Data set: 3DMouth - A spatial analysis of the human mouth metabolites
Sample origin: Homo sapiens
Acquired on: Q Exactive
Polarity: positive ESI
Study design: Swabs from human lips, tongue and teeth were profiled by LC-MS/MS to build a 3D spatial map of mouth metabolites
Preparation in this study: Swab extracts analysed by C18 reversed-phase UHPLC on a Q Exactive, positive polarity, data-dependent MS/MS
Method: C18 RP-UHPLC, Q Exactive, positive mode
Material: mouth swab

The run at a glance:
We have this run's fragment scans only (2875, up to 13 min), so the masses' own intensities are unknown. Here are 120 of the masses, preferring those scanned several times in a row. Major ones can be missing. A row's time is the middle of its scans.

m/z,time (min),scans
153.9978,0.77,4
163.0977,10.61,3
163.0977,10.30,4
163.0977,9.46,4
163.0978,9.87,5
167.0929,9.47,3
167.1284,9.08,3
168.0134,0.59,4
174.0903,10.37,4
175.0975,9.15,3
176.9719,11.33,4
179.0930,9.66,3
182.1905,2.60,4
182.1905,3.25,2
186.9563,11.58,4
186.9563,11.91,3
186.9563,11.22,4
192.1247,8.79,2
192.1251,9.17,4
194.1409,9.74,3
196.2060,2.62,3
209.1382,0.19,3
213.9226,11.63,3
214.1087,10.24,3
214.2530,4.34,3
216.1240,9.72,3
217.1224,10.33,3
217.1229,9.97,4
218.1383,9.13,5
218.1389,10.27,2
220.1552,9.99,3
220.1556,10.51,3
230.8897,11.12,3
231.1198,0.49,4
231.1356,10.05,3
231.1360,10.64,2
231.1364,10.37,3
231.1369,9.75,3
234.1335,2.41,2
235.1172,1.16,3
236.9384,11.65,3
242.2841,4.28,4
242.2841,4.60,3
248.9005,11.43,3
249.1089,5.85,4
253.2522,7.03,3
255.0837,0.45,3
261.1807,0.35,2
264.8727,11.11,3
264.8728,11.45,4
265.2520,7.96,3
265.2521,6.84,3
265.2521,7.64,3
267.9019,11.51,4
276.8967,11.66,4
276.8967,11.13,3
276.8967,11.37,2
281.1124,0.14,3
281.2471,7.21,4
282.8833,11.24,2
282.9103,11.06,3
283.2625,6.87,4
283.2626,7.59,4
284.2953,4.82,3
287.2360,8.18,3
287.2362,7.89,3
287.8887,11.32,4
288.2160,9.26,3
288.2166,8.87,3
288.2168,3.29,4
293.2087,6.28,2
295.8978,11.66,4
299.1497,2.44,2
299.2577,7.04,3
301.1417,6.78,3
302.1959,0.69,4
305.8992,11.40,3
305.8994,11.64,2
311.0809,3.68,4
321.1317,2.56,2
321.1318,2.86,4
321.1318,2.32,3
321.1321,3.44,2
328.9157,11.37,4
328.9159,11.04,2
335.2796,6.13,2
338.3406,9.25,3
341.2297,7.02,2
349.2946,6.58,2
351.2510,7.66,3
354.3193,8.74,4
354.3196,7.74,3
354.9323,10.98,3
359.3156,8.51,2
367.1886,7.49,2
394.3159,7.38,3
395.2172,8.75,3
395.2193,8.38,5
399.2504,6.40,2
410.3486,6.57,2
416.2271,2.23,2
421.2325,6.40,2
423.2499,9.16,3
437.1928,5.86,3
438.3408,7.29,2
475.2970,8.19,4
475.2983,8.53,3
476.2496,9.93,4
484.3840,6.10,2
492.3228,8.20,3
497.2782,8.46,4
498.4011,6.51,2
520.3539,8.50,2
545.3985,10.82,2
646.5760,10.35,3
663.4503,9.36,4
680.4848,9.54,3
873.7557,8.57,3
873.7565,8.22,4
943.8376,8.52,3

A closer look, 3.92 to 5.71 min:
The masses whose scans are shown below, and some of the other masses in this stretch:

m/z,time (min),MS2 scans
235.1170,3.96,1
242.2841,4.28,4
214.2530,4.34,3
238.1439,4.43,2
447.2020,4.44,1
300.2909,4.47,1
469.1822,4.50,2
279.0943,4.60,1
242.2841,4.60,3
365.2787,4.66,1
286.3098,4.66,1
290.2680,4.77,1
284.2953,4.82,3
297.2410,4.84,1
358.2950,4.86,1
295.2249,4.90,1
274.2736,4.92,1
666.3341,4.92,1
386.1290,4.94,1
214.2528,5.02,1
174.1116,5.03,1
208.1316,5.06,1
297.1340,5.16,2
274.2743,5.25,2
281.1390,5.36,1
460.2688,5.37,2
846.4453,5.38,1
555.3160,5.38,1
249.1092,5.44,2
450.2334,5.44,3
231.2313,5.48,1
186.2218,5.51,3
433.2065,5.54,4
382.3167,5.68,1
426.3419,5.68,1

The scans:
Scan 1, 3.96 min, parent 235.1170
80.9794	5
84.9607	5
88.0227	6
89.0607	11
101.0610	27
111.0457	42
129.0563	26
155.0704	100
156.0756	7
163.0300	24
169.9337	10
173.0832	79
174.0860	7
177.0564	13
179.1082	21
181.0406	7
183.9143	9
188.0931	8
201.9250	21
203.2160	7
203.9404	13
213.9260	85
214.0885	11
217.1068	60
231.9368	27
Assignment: Likely formula C10H18O6 ([M+H]+, ion C10H19O6+).

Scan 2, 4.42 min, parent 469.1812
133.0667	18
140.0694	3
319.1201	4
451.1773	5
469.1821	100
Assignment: Ion formula probably C24H30NaO8+. A better scan would help confirm this.
Assigned peaks: 133.0667 C9H9O+; 319.1201 C17H19O6+ (C7H11NaO2 lost); 451.1773 C24H28NaO7+ (H2O lost); 469.1821 C24H30NaO8+ (precursor)
Ranked candidates for C24H30O8 [M+Na]+: CC=Cc1cc(OC)c(OC(C)C(OC(C)=O)c2cc(OC)c(O)c(OC)c2)c(OC)c1 0.10; something else 0.90

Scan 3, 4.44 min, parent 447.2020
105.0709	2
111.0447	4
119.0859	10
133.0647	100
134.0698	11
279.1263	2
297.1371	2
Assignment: Likely formula C24H30O8 ([M+H]+, ion C24H31O8+). Class: Benzene and substituted derivatives.
Assigned peaks: 119.0859 C9H11+; 133.0647 C9H9O+

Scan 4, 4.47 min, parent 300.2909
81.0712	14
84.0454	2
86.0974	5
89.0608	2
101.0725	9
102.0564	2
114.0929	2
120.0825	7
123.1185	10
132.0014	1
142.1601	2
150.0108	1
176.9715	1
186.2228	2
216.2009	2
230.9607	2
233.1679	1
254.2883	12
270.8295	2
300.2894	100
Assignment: Likely formula C18H37NO2 ([M+H]+, ion C18H38NO2+).
Assigned peaks: 81.0712 C6H9+; 84.0454 C4H6NO+; 86.0974 C5H12N+; 102.0564 C4H8NO2+ (C14H30 lost); 114.0929 C6H12NO+ (C12H26O lost); 123.1185 C9H15+; 142.1601 C9H20N+ (C9H18O2 lost); 186.2228 C12H28N+ (C6H10O2 lost); 300.2894 C18H38NO2+ (precursor)

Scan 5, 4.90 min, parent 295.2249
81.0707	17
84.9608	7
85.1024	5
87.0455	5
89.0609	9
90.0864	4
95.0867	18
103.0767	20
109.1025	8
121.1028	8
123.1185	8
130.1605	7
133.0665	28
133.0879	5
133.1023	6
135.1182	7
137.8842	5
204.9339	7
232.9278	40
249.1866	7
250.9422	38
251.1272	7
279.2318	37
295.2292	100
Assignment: Ion formula probably C18H31O3+. A better scan would help confirm this.

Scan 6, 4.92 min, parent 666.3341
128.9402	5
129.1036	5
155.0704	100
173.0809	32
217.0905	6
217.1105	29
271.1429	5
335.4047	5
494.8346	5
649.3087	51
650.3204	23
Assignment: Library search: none. Tentative formulas, best first: C30H52NO15+, score 0.47; C36H48N3O9+, score 0.08. Losses from the precursor: NH3 to 649.3087.

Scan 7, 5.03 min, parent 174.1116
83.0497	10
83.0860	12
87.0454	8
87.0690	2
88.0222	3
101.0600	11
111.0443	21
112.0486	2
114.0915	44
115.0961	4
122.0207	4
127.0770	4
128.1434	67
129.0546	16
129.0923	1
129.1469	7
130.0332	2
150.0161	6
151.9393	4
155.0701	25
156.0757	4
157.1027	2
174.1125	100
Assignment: Ion formula probably C8H16NO3+.
Assigned peaks: 83.0497 C5H7O+ (C3H9NO2 lost); 83.0860 C6H11+ (C2H5NO3 lost); 87.0454 C4H7O2+ (C4H9NO lost); 101.0600 C5H9O2+ (C3H7NO lost); 111.0443 C6H7O2+; 114.0915 C6H12NO+ (C2H4O2 lost); 127.0770 C7H11O2+ (CH5NO lost); 129.0546 C6H9O3+ (C2H7N lost); 174.1125 C8H16NO3+ (precursor)

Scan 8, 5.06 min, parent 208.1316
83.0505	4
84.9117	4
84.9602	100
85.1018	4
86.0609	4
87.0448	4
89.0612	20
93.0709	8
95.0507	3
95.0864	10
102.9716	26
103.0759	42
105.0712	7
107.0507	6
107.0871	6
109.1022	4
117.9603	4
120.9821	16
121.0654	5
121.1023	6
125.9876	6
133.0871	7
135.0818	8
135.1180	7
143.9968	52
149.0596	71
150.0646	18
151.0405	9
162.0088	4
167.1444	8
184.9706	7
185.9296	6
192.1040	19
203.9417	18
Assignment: Ion formula probably C12H18NO2+. Much of the strong signal is not assigned to this ion.

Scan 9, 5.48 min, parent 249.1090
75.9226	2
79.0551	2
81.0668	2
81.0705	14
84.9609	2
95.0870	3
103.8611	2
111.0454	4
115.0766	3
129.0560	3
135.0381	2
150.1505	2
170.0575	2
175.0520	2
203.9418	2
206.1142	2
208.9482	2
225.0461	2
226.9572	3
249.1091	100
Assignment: Ion formula probably C12H18NaO4+. A better scan would help confirm this.
Assigned peaks: 79.0551 C6H7+ (C6H11NaO4 lost); 81.0705 C6H9+ (C6H9NaO4 lost); 95.0870 C7H11+ (C5H7NaO4 lost); 111.0454 C6H7O2+ (C6H11NaO2 lost); 115.0766 C6H11O2+ (C6H7NaO2 lost); 129.0560 C6H9O3+ (C6H9NaO lost); 249.1091 C12H18NaO4+ (precursor)
Ranked candidates for C12H18O4 [M+Na]+: CCCCOC(=O)C1=CC(=O)CC(C)(C)O1 0.18; something else 0.82

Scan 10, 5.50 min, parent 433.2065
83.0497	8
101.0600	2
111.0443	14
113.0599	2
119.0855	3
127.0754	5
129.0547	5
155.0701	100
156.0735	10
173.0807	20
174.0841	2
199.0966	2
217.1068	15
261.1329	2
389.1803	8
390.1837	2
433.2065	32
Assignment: Tentatively 1,4,7,14,17,20-hexaoxacyclohexacosane-8,13,21,26-tetrone, O=C1CCCCC(=O)OCCOCCOC(=O)CCCCC(=O)OCCOCCO1 (C20H32O10, [M+H]+). Class: Carboxylic acids and derivatives.
Assigned peaks: 83.0497 C5H7O+; 111.0443 C6H7O2+; 127.0754 C7H11O2+; 129.0547 C6H9O3+; 155.0701 C8H11O3+; 173.0807 C8H13O4+; 217.1068 C10H17O5+; 389.1803 C18H29O9+ (C2H4O lost); 433.2065 C20H33O10+ (precursor)
Ranked candidates for C20H32O10 [M+H]+: 1,4,7,14,17,20-hexaoxacyclohexacosane-8,13,21,26-tetrone, O=C1CCCCC(=O)OCCOCCOC(=O)CCCCC(=O)OCCOCCO1 0.67; something else 0.33

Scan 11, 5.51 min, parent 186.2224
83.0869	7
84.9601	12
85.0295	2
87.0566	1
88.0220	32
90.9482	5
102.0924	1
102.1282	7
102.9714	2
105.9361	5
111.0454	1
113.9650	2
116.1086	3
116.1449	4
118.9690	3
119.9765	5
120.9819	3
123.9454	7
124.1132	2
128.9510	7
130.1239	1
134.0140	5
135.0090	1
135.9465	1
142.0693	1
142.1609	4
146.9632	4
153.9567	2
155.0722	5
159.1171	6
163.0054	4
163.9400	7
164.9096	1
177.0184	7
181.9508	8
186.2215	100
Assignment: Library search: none. Formula: undetermined. Small ions: 142.1609 C9H20N+, 116.1449 C7H18N+, 102.1282 C6H16N+.

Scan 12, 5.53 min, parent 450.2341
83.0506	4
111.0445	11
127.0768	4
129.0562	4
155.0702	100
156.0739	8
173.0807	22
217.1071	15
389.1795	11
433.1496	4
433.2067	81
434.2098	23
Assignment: Likely 1,4,7,14,17,20-hexaoxacyclohexacosane-8,13,21,26-tetrone, O=C1CCCCC(=O)OCCOCCOC(=O)CCCCC(=O)OCCOCCO1 (C20H32O10, [M+NH4]+). Class: Carboxylic acids and derivatives.
Assigned peaks: 111.0445 C6H7O2+; 129.0562 C6H9O3+; 155.0702 C8H11O3+; 173.0807 C8H13O4+; 217.1071 C10H17O5+; 389.1795 C18H29O9+ (C2H7NO lost); 433.2067 C20H33O10+ (NH3 lost)
Ranked candidates for C20H32O10 [M+NH4]+: 1,4,7,14,17,20-hexaoxacyclohexacosane-8,13,21,26-tetrone, O=C1CCCCC(=O)OCCOCCOC(=O)CCCCC(=O)OCCOCCO1 0.74; something else 0.26

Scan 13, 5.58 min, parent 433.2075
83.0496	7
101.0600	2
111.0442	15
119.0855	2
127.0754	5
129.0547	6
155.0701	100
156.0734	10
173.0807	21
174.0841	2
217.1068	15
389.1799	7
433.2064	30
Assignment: Tentatively 1,4,7,14,17,20-hexaoxacyclohexacosane-8,13,21,26-tetrone, O=C1CCCCC(=O)OCCOCCOC(=O)CCCCC(=O)OCCOCCO1 (C20H32O10, [M+H]+). Class: Carboxylic acids and derivatives.
Assigned peaks: 83.0496 C5H7O+; 111.0442 C6H7O2+; 127.0754 C7H11O2+; 129.0547 C6H9O3+; 155.0701 C8H11O3+; 173.0807 C8H13O4+; 217.1068 C10H17O5+; 389.1799 C18H29O9+ (C2H4O lost); 433.2064 C20H33O10+ (precursor)
Ranked candidates for C20H32O10 [M+H]+: 1,4,7,14,17,20-hexaoxacyclohexacosane-8,13,21,26-tetrone, O=C1CCCCC(=O)OCCOCCOC(=O)CCCCC(=O)OCCOCCO1 0.67; something else 0.33

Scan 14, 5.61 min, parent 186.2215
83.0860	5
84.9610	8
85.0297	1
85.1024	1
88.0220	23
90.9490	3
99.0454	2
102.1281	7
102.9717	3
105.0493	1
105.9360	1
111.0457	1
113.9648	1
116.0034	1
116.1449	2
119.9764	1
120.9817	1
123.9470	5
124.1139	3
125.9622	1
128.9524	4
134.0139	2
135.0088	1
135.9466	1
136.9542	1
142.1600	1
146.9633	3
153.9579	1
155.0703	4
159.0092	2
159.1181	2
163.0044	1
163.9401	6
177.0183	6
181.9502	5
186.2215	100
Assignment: Ion formula probably C12H28N+. May be an in-source fragment.

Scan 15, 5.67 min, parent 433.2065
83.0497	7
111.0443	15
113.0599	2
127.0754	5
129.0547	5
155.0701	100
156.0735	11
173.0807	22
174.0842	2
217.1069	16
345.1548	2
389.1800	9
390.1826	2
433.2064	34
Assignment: Tentatively 1,4,7,14,17,20-hexaoxacyclohexacosane-8,13,21,26-tetrone, O=C1CCCCC(=O)OCCOCCOC(=O)CCCCC(=O)OCCOCCO1 (C20H32O10, [M+H]+). Class: Carboxylic acids and derivatives.
Assigned peaks: 83.0497 C5H7O+; 111.0443 C6H7O2+; 127.0754 C7H11O2+; 129.0547 C6H9O3+; 155.0701 C8H11O3+; 173.0807 C8H13O4+; 217.1069 C10H17O5+; 389.1800 C18H29O9+ (C2H4O lost); 433.2064 C20H33O10+ (precursor)
Ranked candidates for C20H32O10 [M+H]+: 1,4,7,14,17,20-hexaoxacyclohexacosane-8,13,21,26-tetrone, O=C1CCCCC(=O)OCCOCCOC(=O)CCCCC(=O)OCCOCCO1 0.67; something else 0.33

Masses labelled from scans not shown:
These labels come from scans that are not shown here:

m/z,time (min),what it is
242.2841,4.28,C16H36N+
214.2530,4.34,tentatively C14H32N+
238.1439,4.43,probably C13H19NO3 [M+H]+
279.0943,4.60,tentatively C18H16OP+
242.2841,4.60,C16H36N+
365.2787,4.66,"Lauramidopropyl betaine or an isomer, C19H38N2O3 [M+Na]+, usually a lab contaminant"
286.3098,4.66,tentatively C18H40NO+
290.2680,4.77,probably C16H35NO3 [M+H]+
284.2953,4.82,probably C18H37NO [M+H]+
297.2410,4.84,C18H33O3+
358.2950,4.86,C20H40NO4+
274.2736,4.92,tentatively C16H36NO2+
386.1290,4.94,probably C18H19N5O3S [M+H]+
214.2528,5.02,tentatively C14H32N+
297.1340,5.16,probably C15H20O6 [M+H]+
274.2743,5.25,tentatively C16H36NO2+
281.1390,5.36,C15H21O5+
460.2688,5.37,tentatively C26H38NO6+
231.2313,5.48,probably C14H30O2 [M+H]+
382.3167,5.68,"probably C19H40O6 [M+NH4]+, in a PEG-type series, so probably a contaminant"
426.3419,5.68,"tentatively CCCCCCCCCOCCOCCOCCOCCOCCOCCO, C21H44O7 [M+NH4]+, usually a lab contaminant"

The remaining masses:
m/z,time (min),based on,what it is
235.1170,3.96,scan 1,probably C10H18O6 [M+H]+
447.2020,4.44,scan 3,probably C24H30O8 [M+H]+
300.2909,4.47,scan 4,probably C18H37NO2 [M+H]+
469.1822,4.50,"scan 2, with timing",probably [M+Na]+ of the molecule that gives 447.2020 (C24H30O8)
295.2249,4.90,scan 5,tentatively C18H31O3+
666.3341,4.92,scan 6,unlabelled
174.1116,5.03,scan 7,tentatively C8H16NO3+
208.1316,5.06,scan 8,tentatively C12H18NO2+ (the spectrum may be mixed)
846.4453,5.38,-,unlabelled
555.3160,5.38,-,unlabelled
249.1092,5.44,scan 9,tentatively C12H18NaO4+
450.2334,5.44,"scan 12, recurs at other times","likely 1,4,7,14,17,20-hexaoxacyclohexacosane-8,13,21,26-tetrone, C20H32O10 [M+NH4]+, usually a lab contaminant (perhaps background, or a peak's tail)"
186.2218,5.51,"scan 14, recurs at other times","tentatively C12H28N+ (perhaps background, or a peak's tail)"
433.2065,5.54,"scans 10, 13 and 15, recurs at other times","tentatively 1,4,7,14,17,20-hexaoxacyclohexacosane-8,13,21,26-tetrone, C20H32O10 [M+H]+, usually a lab contaminant (perhaps background, or a peak's tail)"

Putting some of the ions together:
- At 4.44 min, 2 masses probably come from one molecule, C24H30O8: 447.2020 [M+H]+ and 469.1822 [M+Na]+.